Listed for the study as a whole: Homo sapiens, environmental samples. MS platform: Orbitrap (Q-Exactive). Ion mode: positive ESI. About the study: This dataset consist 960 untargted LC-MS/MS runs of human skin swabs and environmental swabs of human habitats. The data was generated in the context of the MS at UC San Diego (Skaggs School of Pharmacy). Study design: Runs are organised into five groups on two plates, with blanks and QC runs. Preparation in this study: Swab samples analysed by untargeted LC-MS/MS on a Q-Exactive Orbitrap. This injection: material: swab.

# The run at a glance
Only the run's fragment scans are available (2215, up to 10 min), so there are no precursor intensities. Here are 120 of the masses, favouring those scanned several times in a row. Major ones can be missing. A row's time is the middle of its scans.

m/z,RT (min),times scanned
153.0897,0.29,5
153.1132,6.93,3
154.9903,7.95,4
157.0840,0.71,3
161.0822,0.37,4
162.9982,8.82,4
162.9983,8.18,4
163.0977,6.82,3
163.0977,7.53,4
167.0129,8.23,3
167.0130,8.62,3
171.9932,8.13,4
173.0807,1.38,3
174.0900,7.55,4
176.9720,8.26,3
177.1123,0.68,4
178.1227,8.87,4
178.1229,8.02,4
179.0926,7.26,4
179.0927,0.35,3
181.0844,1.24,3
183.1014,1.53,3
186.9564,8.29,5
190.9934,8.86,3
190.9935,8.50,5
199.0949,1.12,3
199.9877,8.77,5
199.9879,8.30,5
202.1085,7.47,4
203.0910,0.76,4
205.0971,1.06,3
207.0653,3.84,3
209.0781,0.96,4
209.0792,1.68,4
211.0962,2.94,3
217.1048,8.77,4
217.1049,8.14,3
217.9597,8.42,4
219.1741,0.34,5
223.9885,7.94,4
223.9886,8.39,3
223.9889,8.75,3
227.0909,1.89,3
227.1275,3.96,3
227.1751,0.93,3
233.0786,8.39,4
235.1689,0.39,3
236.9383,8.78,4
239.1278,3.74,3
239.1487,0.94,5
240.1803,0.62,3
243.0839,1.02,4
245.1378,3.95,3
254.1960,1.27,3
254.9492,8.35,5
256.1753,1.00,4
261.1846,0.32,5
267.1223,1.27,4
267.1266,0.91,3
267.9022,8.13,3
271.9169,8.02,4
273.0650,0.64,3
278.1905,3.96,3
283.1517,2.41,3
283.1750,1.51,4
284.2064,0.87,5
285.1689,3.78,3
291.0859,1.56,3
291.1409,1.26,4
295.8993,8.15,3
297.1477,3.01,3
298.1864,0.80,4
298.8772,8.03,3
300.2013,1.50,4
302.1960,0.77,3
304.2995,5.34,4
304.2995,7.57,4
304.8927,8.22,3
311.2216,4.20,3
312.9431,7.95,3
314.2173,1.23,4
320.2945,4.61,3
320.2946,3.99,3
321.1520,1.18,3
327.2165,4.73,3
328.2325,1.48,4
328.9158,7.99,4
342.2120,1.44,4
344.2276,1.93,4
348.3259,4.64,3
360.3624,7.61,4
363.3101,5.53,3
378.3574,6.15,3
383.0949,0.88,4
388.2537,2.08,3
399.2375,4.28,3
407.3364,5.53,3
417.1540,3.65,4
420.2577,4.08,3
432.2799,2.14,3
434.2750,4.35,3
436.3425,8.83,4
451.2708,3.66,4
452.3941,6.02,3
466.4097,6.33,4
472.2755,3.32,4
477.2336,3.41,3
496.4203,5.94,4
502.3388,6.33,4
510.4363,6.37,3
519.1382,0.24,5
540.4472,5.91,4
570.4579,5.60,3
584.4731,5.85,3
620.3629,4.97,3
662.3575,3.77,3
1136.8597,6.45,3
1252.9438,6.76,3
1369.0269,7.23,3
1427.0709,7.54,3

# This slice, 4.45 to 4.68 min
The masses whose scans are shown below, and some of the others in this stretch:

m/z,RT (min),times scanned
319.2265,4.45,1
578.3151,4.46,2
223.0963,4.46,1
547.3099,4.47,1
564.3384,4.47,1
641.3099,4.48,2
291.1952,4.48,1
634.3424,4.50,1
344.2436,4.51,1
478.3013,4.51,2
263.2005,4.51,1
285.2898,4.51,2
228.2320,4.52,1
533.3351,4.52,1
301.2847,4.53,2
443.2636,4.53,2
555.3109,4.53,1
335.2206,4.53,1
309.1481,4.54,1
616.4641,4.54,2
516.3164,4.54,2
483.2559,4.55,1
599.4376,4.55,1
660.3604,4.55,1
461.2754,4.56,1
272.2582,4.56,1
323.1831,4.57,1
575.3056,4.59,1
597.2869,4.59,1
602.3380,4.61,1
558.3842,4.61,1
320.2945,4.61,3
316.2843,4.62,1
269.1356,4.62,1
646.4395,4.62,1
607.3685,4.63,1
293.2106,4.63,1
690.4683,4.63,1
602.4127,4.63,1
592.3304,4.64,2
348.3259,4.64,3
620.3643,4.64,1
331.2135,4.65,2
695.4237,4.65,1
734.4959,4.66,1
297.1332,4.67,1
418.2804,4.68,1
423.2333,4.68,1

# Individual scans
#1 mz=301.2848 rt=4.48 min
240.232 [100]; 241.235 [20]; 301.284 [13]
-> Likely lauramidopropyl dimethylamine oxide, CCCCCCCCCCCC(=O)NCCC[N+](C)(C)[O-] or a close isomer (C17H36N2O2, [M+H]+). Likely class: Fatty Acyls.
Assigned peaks: 240.232 C15H30NO+; 301.284 precursor

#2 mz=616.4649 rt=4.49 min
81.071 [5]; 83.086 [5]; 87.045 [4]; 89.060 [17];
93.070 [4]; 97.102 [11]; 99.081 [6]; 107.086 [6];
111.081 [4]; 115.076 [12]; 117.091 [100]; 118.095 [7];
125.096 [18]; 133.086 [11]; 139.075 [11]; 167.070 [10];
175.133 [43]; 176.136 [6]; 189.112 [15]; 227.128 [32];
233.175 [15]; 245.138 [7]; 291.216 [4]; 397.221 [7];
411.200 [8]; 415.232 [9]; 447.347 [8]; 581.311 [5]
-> Likely PPG (10), CC(O)COC(C)COC(C)COC(C)COC(C)COC(C)COC(C)COC(C)COC(C)COC(C)CO or a close isomer (C30H62O11, [M+NH4]+). Likely class: Organooxygen compounds. This scan alone may not settle the call.
Assigned peaks: 81.071 C6H9+; 83.086 C6H11+; 87.045 C4H7O2+; 89.060 C4H9O2+; 93.070 C7H9+; 97.102 C7H13+; 99.081 C6H11O+; 107.086 C8H11+; 115.076 C6H11O2+; 117.091 C6H13O2+; 125.096 C8H13O+; 139.075 C8H11O2+; 167.070 C9H11O3+; 175.133 C9H19O3+; 189.112 C9H17O4+; 227.128 C12H19O4+; 233.175 C12H25O4+; 245.138 C12H21O5+; 291.216 C15H31O5+
Possible structures for C30H62O11 [M+NH4]+ (probability): PPG (10), CC(O)COC(C)COC(C)COC(C)COC(C)COC(C)COC(C)COC(C)COC(C)COC(C)CO (38%); CC(O)COC(C)COC(C)COC(C)COC(C)COCC(C)OCC(C)OCC(C)OCC(C)OCC(C)O (4%); other (58%)

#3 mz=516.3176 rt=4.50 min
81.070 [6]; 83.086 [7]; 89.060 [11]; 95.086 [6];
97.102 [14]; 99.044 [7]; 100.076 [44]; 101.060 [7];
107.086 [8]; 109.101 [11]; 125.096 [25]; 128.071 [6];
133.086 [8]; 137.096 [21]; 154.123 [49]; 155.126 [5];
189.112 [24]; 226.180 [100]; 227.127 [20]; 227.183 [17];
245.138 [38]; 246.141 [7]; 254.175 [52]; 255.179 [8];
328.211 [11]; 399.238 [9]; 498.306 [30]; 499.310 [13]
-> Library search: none. Candidate ion formulas, none certain: C26H46NO9+, score 0.85. If right, neutral C26H45NO9, [M+H]+. If C26H46NO9+: assigned product ions: 498.306 C26H44NO8+, 399.238 C21H35O7+, 328.211 C17H30NO5+, 254.175 C14H24NO3+, 245.138 C12H21O5+, 227.127 C12H19O4+, 226.180 C13H24NO2+, 189.112 C9H17O4+, 154.123 C9H16NO+, 137.096 C9H13O+, 128.071 C6H10NO2+, 125.096 C8H13O+, 109.101 C8H13+, 107.086 C8H11+, 101.060 C5H9O2+, 100.076 C5H10NO+, 99.044 C5H7O2+, 97.102 C7H13+, 95.086 C7H11+, 89.060 C4H9O2+, 83.086 C6H11+, 81.070 C6H9+.

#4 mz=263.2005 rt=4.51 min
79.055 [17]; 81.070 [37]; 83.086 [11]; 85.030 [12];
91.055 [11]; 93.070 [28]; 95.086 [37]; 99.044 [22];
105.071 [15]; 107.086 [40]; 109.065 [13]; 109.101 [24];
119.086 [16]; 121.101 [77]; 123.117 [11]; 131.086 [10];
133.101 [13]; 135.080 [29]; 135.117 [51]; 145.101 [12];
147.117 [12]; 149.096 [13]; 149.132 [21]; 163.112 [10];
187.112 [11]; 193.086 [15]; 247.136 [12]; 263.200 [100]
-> Composition C17H27O2+; not identified further.
Assigned peaks: 79.055 C6H7+; 81.070 C6H9+; 83.086 C6H11+; 91.055 C7H7+; 93.070 C7H9+; 95.086 C7H11+; 99.044 C5H7O2+; 107.086 C8H11+; 109.065 C7H9O+; 109.101 C8H13+; 119.086 C9H11+; 121.101 C9H13+; 123.117 C9H15+; 131.086 C10H11+; 135.080 C9H11O+; 135.117 C10H15+; 145.101 C11H13+; 147.117 C11H15+; 149.096 C10H13O+; 149.132 C11H17+; 163.112 C11H15O+; 263.200 precursor

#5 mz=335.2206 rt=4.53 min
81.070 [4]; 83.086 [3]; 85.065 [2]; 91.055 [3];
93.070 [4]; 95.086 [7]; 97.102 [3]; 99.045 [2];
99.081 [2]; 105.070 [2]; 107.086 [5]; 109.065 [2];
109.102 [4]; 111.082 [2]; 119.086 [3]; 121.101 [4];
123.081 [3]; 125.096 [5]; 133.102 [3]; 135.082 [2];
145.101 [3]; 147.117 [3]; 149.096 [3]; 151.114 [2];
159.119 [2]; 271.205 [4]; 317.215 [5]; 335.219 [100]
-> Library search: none. No confident formula. Neutral losses: CH2O2 + H2O to 271.205. Small ions: 149.096 C10H13O+, 147.117 C11H15+, 145.101 C11H13+, 125.096 C8H13O+, 123.081 C8H11O+, 121.101 C9H13+, 119.086 C9H11+, 109.102 C8H13+, 109.065 C7H9O+, 107.086 C8H11+, 105.070 C8H9+, 99.081 C6H11O+, 99.045 C5H7O2+, 97.102 C7H13+, 95.086 C7H11+, 93.070 C7H9+, 91.055 C7H7+, 85.065 C5H9O+, 83.086 C6H11+, 81.070 C6H9+.

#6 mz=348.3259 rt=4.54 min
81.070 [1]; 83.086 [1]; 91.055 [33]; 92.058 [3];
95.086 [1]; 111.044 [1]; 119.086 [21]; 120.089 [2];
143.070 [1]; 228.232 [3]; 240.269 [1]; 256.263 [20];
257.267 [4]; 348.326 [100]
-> C23H42NO+; most likely C23H42NO as [M]+. No structure assigned. Likely class: Benzene and substituted derivatives.
Assigned peaks: 91.055 C7H7+; 119.086 C9H11+; 228.232 C14H30NO+; 256.263 C16H34NO+; 348.326 precursor

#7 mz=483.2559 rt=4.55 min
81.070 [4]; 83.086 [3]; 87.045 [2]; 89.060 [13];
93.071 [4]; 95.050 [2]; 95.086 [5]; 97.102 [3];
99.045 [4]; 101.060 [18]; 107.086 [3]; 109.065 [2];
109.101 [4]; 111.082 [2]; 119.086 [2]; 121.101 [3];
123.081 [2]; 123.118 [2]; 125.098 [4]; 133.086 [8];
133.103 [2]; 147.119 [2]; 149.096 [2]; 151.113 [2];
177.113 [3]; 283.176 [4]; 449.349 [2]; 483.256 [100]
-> Tentative composition C23H40NaO9+.
Assigned peaks: 81.070 C6H9+; 83.086 C6H11+; 87.045 C4H7O2+; 89.060 C4H9O2+; 93.071 C7H9+; 95.086 C7H11+; 97.102 C7H13+; 99.045 C5H7O2+; 101.060 C5H9O2+; 107.086 C8H11+; 109.065 C7H9O+; 109.101 C8H13+; 119.086 C9H11+; 121.101 C9H13+; 123.081 C8H11O+; 149.096 C10H13O+; 177.113 C8H17O4+; 283.176 C12H27O7+; 483.256 precursor

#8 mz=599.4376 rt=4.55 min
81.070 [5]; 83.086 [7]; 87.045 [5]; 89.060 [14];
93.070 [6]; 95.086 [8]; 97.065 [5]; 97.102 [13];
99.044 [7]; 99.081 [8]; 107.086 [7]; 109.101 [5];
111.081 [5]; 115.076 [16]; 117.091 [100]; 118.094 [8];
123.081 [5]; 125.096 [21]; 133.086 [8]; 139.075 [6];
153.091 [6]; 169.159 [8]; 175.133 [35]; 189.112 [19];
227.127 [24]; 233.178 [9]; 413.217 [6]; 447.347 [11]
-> Appears at about the same time as scan 2, and the two masses fit one molecule, C30H62O11, as [M+NH4]+ there and [M+H]+ here. Likely PPG (10), CC(O)COC(C)COC(C)COC(C)COC(C)COC(C)COC(C)COC(C)COC(C)COC(C)CO or a close isomer (C30H62O11, [M+H]+). This scan alone may not settle the call.
Assigned peaks: 81.070 C6H9+; 83.086 C6H11+; 87.045 C4H7O2+; 89.060 C4H9O2+; 93.070 C7H9+; 95.086 C7H11+; 97.065 C6H9O+; 97.102 C7H13+; 99.044 C5H7O2+; 99.081 C6H11O+; 107.086 C8H11+; 109.101 C8H13+; 111.081 C7H11O+; 115.076 C6H11O2+; 117.091 C6H13O2+; 123.081 C8H11O+; 125.096 C8H13O+; 139.075 C8H11O2+; 153.091 C9H13O2+; 169.159 C11H21O+; 175.133 C9H19O3+; 189.112 C9H17O4+; 227.127 C12H19O4+
Possible structures for C30H62O11 [M+H]+ (probability): PPG (10), CC(O)COC(C)COC(C)COC(C)COC(C)COC(C)COC(C)COC(C)COC(C)COC(C)CO (41%); CC(O)COC(C)COC(C)COC(C)COC(C)COCC(C)OCC(C)OCC(C)OCC(C)OCC(C)O (7%); other (52%)

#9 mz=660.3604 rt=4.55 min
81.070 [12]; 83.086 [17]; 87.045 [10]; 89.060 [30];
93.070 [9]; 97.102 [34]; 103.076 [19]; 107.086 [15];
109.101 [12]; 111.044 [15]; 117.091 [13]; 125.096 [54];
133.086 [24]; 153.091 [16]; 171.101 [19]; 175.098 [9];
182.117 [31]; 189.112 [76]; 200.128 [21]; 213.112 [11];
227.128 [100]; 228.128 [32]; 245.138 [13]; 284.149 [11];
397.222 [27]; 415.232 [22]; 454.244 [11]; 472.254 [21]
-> C32H54NO13+; most likely C32H53NO13 as [M+H]+. No structure assigned.
Assigned peaks: 81.070 C6H9+; 83.086 C6H11+; 87.045 C4H7O2+; 89.060 C4H9O2+; 93.070 C7H9+; 97.102 C7H13+; 103.076 C5H11O2+; 107.086 C8H11+; 109.101 C8H13+; 111.044 C6H7O2+; 117.091 C6H13O2+; 125.096 C8H13O+; 153.091 C9H13O2+; 171.101 C9H15O3+; 182.117 C10H16NO2+; 189.112 C9H17O4+; 200.128 C10H18NO3+; 213.112 C11H17O4+; 227.128 C12H19O4+; 245.138 C12H21O5+; 284.149 C14H22NO5+; 397.222 C21H33O7+; 415.232 C21H35O8+; 454.244 C23H36NO8+; 472.254 C23H38NO9+

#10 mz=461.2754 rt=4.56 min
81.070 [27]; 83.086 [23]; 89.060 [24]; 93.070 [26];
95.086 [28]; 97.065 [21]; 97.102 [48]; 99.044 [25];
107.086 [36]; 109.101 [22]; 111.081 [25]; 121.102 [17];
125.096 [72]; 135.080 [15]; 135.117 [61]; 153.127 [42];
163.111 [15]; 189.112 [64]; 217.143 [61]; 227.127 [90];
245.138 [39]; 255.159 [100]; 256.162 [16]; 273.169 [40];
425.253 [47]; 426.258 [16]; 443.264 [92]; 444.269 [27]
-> Tentative composition C23H41O9+. This scan alone may not settle the call.
Assigned peaks: 81.070 C6H9+; 83.086 C6H11+; 89.060 C4H9O2+; 93.070 C7H9+; 95.086 C7H11+; 97.065 C6H9O+; 97.102 C7H13+; 99.044 C5H7O2+; 107.086 C8H11+; 109.101 C8H13+; 111.081 C7H11O+; 121.102 C9H13+; 125.096 C8H13O+; 135.080 C9H11O+; 135.117 C10H15+; 153.127 C10H17O+; 163.111 C11H15O+; 189.112 C9H17O4+; 217.143 C11H21O4+; 227.127 C12H19O4+; 245.138 C12H21O5+; 255.159 C14H23O4+; 273.169 C14H25O5+; 425.253 C23H37O7+; 443.264 C23H39O8+

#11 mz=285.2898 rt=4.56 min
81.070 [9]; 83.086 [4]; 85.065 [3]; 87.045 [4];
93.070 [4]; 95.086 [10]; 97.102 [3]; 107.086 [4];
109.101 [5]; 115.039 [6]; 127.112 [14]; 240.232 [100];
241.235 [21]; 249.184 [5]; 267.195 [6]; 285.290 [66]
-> Likely N-[3-(Dimethylamino)propyl]dodecanamide, CCCCCCCCCCCC(=O)NCCCN(C)C or a close isomer (C17H36N2O, [M+H]+).
Assigned peaks: 81.070 C6H9+; 95.086 C7H11+; 109.101 C8H13+; 127.112 C8H15O+; 240.232 C15H30NO+; 285.290 precursor

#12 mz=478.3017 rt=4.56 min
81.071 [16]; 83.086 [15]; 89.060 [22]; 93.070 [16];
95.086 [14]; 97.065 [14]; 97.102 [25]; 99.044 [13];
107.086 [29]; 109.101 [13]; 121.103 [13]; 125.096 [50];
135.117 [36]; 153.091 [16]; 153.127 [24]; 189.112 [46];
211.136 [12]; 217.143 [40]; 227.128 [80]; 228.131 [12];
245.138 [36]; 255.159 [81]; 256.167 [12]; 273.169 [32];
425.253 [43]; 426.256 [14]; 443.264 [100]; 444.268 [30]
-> Tentative composition C23H44NO9+.
Assigned peaks: 81.071 C6H9+; 83.086 C6H11+; 89.060 C4H9O2+; 93.070 C7H9+; 95.086 C7H11+; 97.065 C6H9O+; 97.102 C7H13+; 99.044 C5H7O2+; 107.086 C8H11+; 109.101 C8H13+; 125.096 C8H13O+; 135.117 C10H15+; 153.091 C9H13O2+; 153.127 C10H17O+; 189.112 C9H17O4+; 211.136 C15H17N+•; 217.143 C11H21O4+; 227.128 C12H19O4+; 245.138 C12H21O5+; 255.159 C14H23O4+; 273.169 C14H25O5+; 425.253 C23H37O7+; 443.264 C23H39O8+

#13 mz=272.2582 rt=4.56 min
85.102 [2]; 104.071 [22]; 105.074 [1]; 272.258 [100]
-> Likely 2-(Dodecyldimethylammonio)acetate, CCCCCCCCCCCC[N+](C)(C)CC(=O)[O-] or a close isomer (C16H33NO2, [M+H]+).
Assigned peaks: 85.102 C6H13+; 104.071 C4H10NO2+; 272.258 precursor

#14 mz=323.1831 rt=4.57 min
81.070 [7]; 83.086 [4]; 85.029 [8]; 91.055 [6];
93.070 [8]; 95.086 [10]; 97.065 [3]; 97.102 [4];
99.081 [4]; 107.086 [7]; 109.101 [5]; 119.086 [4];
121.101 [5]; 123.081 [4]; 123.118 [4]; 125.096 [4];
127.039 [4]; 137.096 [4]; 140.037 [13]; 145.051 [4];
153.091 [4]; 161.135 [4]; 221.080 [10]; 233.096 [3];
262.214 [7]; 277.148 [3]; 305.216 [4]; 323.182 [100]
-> C16H28NaO5+; most likely C16H28O5 as [M+Na]+. No structure assigned. This scan alone may not settle the call.
Assigned peaks: 81.070 C6H9+; 83.086 C6H11+; 85.029 C4H5O2+; 91.055 C7H7+; 93.070 C7H9+; 95.086 C7H11+; 97.065 C6H9O+; 97.102 C7H13+; 99.081 C6H11O+; 107.086 C8H11+; 109.101 C8H13+; 119.086 C9H11+; 121.101 C9H13+; 123.081 C8H11O+; 125.096 C8H13O+; 127.039 C6H7O3+; 137.096 C9H13O+; 153.091 C9H13O2+; 323.182 precursor

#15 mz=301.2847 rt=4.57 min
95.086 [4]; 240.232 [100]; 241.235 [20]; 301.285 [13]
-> Likely lauramidopropyl dimethylamine oxide, CCCCCCCCCCCC(=O)NCCC[N+](C)(C)[O-] or a close isomer (C17H36N2O2, [M+H]+). Likely class: Fatty Acyls.
Assigned peaks: 240.232 C15H30NO+; 301.285 precursor

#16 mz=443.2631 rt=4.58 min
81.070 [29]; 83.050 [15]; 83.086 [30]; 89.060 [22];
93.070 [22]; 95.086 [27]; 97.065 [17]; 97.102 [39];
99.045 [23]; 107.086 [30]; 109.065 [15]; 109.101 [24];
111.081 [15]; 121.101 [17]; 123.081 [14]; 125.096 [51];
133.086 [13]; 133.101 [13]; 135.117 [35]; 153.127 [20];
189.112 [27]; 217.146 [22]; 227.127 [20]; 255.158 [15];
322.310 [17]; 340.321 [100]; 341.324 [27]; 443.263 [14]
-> Composition C23H39O8+; not identified further. May be an in-source fragment.
Assigned peaks: 81.070 C6H9+; 83.050 C5H7O+; 83.086 C6H11+; 89.060 C4H9O2+; 93.070 C7H9+; 95.086 C7H11+; 97.065 C6H9O+; 97.102 C7H13+; 99.045 C5H7O2+; 107.086 C8H11+; 109.065 C7H9O+; 109.101 C8H13+; 111.081 C7H11O+; 121.101 C9H13+; 123.081 C8H11O+; 125.096 C8H13O+; 135.117 C10H15+; 153.127 C10H17O+; 189.112 C9H17O4+; 227.127 C12H19O4+; 255.158 C14H23O4+; 443.263 precursor

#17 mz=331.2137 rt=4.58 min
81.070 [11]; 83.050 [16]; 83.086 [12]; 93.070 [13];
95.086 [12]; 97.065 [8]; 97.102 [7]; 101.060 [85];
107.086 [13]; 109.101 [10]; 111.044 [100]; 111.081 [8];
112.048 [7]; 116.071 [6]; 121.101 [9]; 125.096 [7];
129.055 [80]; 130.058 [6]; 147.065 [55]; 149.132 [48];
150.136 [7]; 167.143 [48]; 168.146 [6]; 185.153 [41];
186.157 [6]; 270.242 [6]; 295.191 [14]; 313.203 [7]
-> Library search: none. No confident formula. Small ions: 149.132 C11H17+, 129.055 C6H9O3+, 125.096 C8H13O+, 121.101 C9H13+, 116.071 C5H10NO2+, 111.081 C7H11O+, 111.044 C6H7O2+, 109.101 C8H13+, 107.086 C8H11+, 101.060 C5H9O2+, 97.102 C7H13+, 97.065 C6H9O+, 95.086 C7H11+, 93.070 C7H9+, 83.086 C6H11+, 83.050 C5H7O+, 81.070 C6H9+.

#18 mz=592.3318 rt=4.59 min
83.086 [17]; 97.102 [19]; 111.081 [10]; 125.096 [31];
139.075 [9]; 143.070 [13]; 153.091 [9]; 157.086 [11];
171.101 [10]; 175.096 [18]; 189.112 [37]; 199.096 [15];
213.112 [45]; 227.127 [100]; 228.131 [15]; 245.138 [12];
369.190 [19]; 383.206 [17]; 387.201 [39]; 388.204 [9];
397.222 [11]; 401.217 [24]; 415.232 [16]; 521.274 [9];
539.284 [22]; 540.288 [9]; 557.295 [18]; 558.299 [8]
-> Tentative composition C28H50NO12+.
Assigned peaks: 83.086 C6H11+; 97.102 C7H13+; 111.081 C7H11O+; 125.096 C8H13O+; 139.075 C8H11O2+; 143.070 C7H11O3+; 153.091 C9H13O2+; 157.086 C8H13O3+; 171.101 C9H15O3+; 175.096 C8H15O4+; 189.112 C9H17O4+; 199.096 C10H15O4+; 213.112 C11H17O4+; 227.127 C12H19O4+; 245.138 C12H21O5+; 369.190 C19H29O7+; 383.206 C20H31O7+; 387.201 C19H31O8+; 397.222 C21H33O7+; 401.217 C20H33O8+; 415.232 C21H35O8+; 521.274 C28H41O9+; 539.284 C28H43O10+; 557.295 C28H45O11+

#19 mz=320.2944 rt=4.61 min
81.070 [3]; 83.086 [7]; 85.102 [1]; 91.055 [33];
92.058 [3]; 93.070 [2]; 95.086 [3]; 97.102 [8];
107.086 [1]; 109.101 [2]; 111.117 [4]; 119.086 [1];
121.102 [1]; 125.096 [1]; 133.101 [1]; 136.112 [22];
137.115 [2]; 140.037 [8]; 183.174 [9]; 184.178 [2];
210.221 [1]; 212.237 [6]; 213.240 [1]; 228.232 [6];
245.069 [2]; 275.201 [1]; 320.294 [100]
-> Composition C21H38NO+; not identified further. Likely class: Benzene and substituted derivatives.
Assigned peaks: 81.070 C6H9+; 83.086 C6H11+; 91.055 C7H7+; 93.070 C7H9+; 95.086 C7H11+; 97.102 C7H13+; 107.086 C8H11+; 109.101 C8H13+; 111.117 C8H15+; 125.096 C8H13O+; 136.112 C9H14N+; 183.174 C12H23O+; 212.237 C14H30N+; 228.232 C14H30NO+; 320.294 precursor
Possible structures for C21H38NO [M]+ (probability): benzyl-(2-hydroxydodecyl)-dimethylazanium, CCCCCCCCCCC(O)C[N+](C)(C)Cc1ccccc1 (13%); CCCCCCCCCCCC(O)[N+](C)(C)Cc1ccccc1 (in silico) (3%); other (84%)

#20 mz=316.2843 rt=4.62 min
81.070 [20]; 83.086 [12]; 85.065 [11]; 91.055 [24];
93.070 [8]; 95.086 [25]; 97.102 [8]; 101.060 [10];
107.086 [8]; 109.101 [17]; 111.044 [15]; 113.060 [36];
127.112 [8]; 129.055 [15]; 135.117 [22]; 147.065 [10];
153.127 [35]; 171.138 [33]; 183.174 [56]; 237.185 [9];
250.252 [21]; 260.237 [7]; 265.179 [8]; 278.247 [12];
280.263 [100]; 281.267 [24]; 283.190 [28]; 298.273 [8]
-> C18H38NO3+; most likely C18H37NO3 as [M+H]+. No structure assigned.
Assigned peaks: 81.070 C6H9+; 83.086 C6H11+; 85.065 C5H9O+; 91.055 C7H7+; 93.070 C7H9+; 95.086 C7H11+; 97.102 C7H13+; 101.060 C5H9O2+; 107.086 C8H11+; 109.101 C8H13+; 111.044 C6H7O2+; 113.060 C6H9O2+; 127.112 C8H15O+; 129.055 C6H9O3+; 135.117 C10H15+; 153.127 C10H17O+; 171.138 C10H19O2+; 183.174 C12H23O+; 250.252 C17H32N+; 280.263 C18H34NO+; 298.273 C18H36NO2+

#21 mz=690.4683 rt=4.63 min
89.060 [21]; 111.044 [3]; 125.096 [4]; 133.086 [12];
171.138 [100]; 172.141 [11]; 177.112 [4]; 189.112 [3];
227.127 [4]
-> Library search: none. Candidate ion formulas, none certain: C36H69NO9P+, score 0.32. Small ions: 89.060 C4H9O2+.

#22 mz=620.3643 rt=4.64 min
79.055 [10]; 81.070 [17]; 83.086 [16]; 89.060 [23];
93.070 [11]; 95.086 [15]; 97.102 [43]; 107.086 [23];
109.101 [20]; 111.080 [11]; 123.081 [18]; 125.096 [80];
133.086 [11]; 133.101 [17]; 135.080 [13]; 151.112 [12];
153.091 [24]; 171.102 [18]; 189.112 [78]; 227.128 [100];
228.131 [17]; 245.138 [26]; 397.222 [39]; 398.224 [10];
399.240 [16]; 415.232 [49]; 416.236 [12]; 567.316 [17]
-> Tentative composition C30H54NO12+.
Assigned peaks: 79.055 C6H7+; 81.070 C6H9+; 83.086 C6H11+; 89.060 C4H9O2+; 93.070 C7H9+; 95.086 C7H11+; 97.102 C7H13+; 107.086 C8H11+; 109.101 C8H13+; 111.080 C7H11O+; 123.081 C8H11O+; 125.096 C8H13O+; 135.080 C9H11O+; 151.112 C10H15O+; 153.091 C9H13O2+; 171.102 C9H15O3+; 189.112 C9H17O4+; 227.128 C12H19O4+; 245.138 C12H21O5+; 397.222 C21H33O7+; 399.240 C21H35O7+; 415.232 C21H35O8+; 567.316 C30H47O10+

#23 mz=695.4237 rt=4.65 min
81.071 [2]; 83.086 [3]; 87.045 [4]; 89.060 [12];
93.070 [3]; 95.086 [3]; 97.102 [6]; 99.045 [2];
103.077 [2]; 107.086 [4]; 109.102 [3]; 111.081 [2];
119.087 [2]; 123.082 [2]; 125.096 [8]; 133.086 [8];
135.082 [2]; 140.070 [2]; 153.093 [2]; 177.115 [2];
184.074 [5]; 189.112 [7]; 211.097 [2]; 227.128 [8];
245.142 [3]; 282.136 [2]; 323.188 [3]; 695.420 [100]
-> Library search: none. No confident formula. Small ions: 125.096 C8H13O+, 109.102 C8H13+, 107.086 C8H11+, 97.102 C7H13+, 95.086 C7H11+, 93.070 C7H9+, 89.060 C4H9O2+, 83.086 C6H11+.

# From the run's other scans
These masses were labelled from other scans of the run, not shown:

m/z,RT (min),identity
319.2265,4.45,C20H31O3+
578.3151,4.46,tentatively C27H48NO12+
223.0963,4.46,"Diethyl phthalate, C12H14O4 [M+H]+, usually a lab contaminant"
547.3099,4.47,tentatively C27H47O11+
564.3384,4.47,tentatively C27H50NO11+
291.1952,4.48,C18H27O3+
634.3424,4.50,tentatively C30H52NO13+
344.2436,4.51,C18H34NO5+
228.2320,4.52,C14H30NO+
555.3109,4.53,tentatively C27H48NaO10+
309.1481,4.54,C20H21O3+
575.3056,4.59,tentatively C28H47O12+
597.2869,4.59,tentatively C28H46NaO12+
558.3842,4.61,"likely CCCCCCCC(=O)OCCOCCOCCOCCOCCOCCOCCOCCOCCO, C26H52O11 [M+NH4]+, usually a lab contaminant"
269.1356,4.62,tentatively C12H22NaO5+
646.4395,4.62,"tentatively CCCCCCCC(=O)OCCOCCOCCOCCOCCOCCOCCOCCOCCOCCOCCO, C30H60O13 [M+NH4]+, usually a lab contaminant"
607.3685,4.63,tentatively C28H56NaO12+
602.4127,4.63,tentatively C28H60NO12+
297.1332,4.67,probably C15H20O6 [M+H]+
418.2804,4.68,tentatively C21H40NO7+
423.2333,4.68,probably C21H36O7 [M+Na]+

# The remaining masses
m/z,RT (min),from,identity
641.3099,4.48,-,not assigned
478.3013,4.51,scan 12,tentatively C23H44NO9+
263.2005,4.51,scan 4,C17H27O2+
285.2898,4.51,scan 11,"likely N-[3-(Dimethylamino)propyl]dodecanamide or an isomer, C17H36N2O [M+H]+, usually a lab contaminant"
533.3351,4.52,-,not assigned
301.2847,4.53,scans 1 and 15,"likely lauramidopropyl dimethylamine oxide or an isomer, C17H36N2O2 [M+H]+, usually a lab contaminant"
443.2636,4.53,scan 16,C23H39O8+
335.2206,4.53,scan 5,not assigned
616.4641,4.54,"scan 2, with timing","probably [M+NH4]+ of the molecule that gives 599.4376 (likely PPG (10) or an isomer), usually a lab contaminant"
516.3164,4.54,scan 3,not assigned
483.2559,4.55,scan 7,tentatively C23H40NaO9+
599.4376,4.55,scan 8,"likely PPG (10) or an isomer, C30H62O11 [M+H]+, usually a lab contaminant"
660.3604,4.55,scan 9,probably C32H53NO13 [M+H]+
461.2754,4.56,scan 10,tentatively C23H41O9+
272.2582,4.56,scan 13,"likely 2-(Dodecyldimethylammonio)acetate or an isomer, C16H33NO2 [M+H]+, usually a lab contaminant"
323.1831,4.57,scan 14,probably C16H28O5 [M+Na]+
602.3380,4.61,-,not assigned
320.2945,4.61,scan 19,C21H38NO+
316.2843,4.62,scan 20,probably C18H37NO3 [M+H]+
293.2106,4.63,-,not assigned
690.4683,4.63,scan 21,not assigned
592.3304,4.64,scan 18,tentatively C28H50NO12+
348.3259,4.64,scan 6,probably C23H42NO [M]+
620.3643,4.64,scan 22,tentatively C30H54NO12+
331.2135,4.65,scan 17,not assigned
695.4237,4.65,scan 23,not assigned
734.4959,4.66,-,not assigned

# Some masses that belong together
- At 4.55 min, 2 masses probably come from one molecule, likely PPG (10) or an isomer (C30H62O11), usually a lab contaminant: 599.4376 [M+H]+ and 616.4641 [M+NH4]+.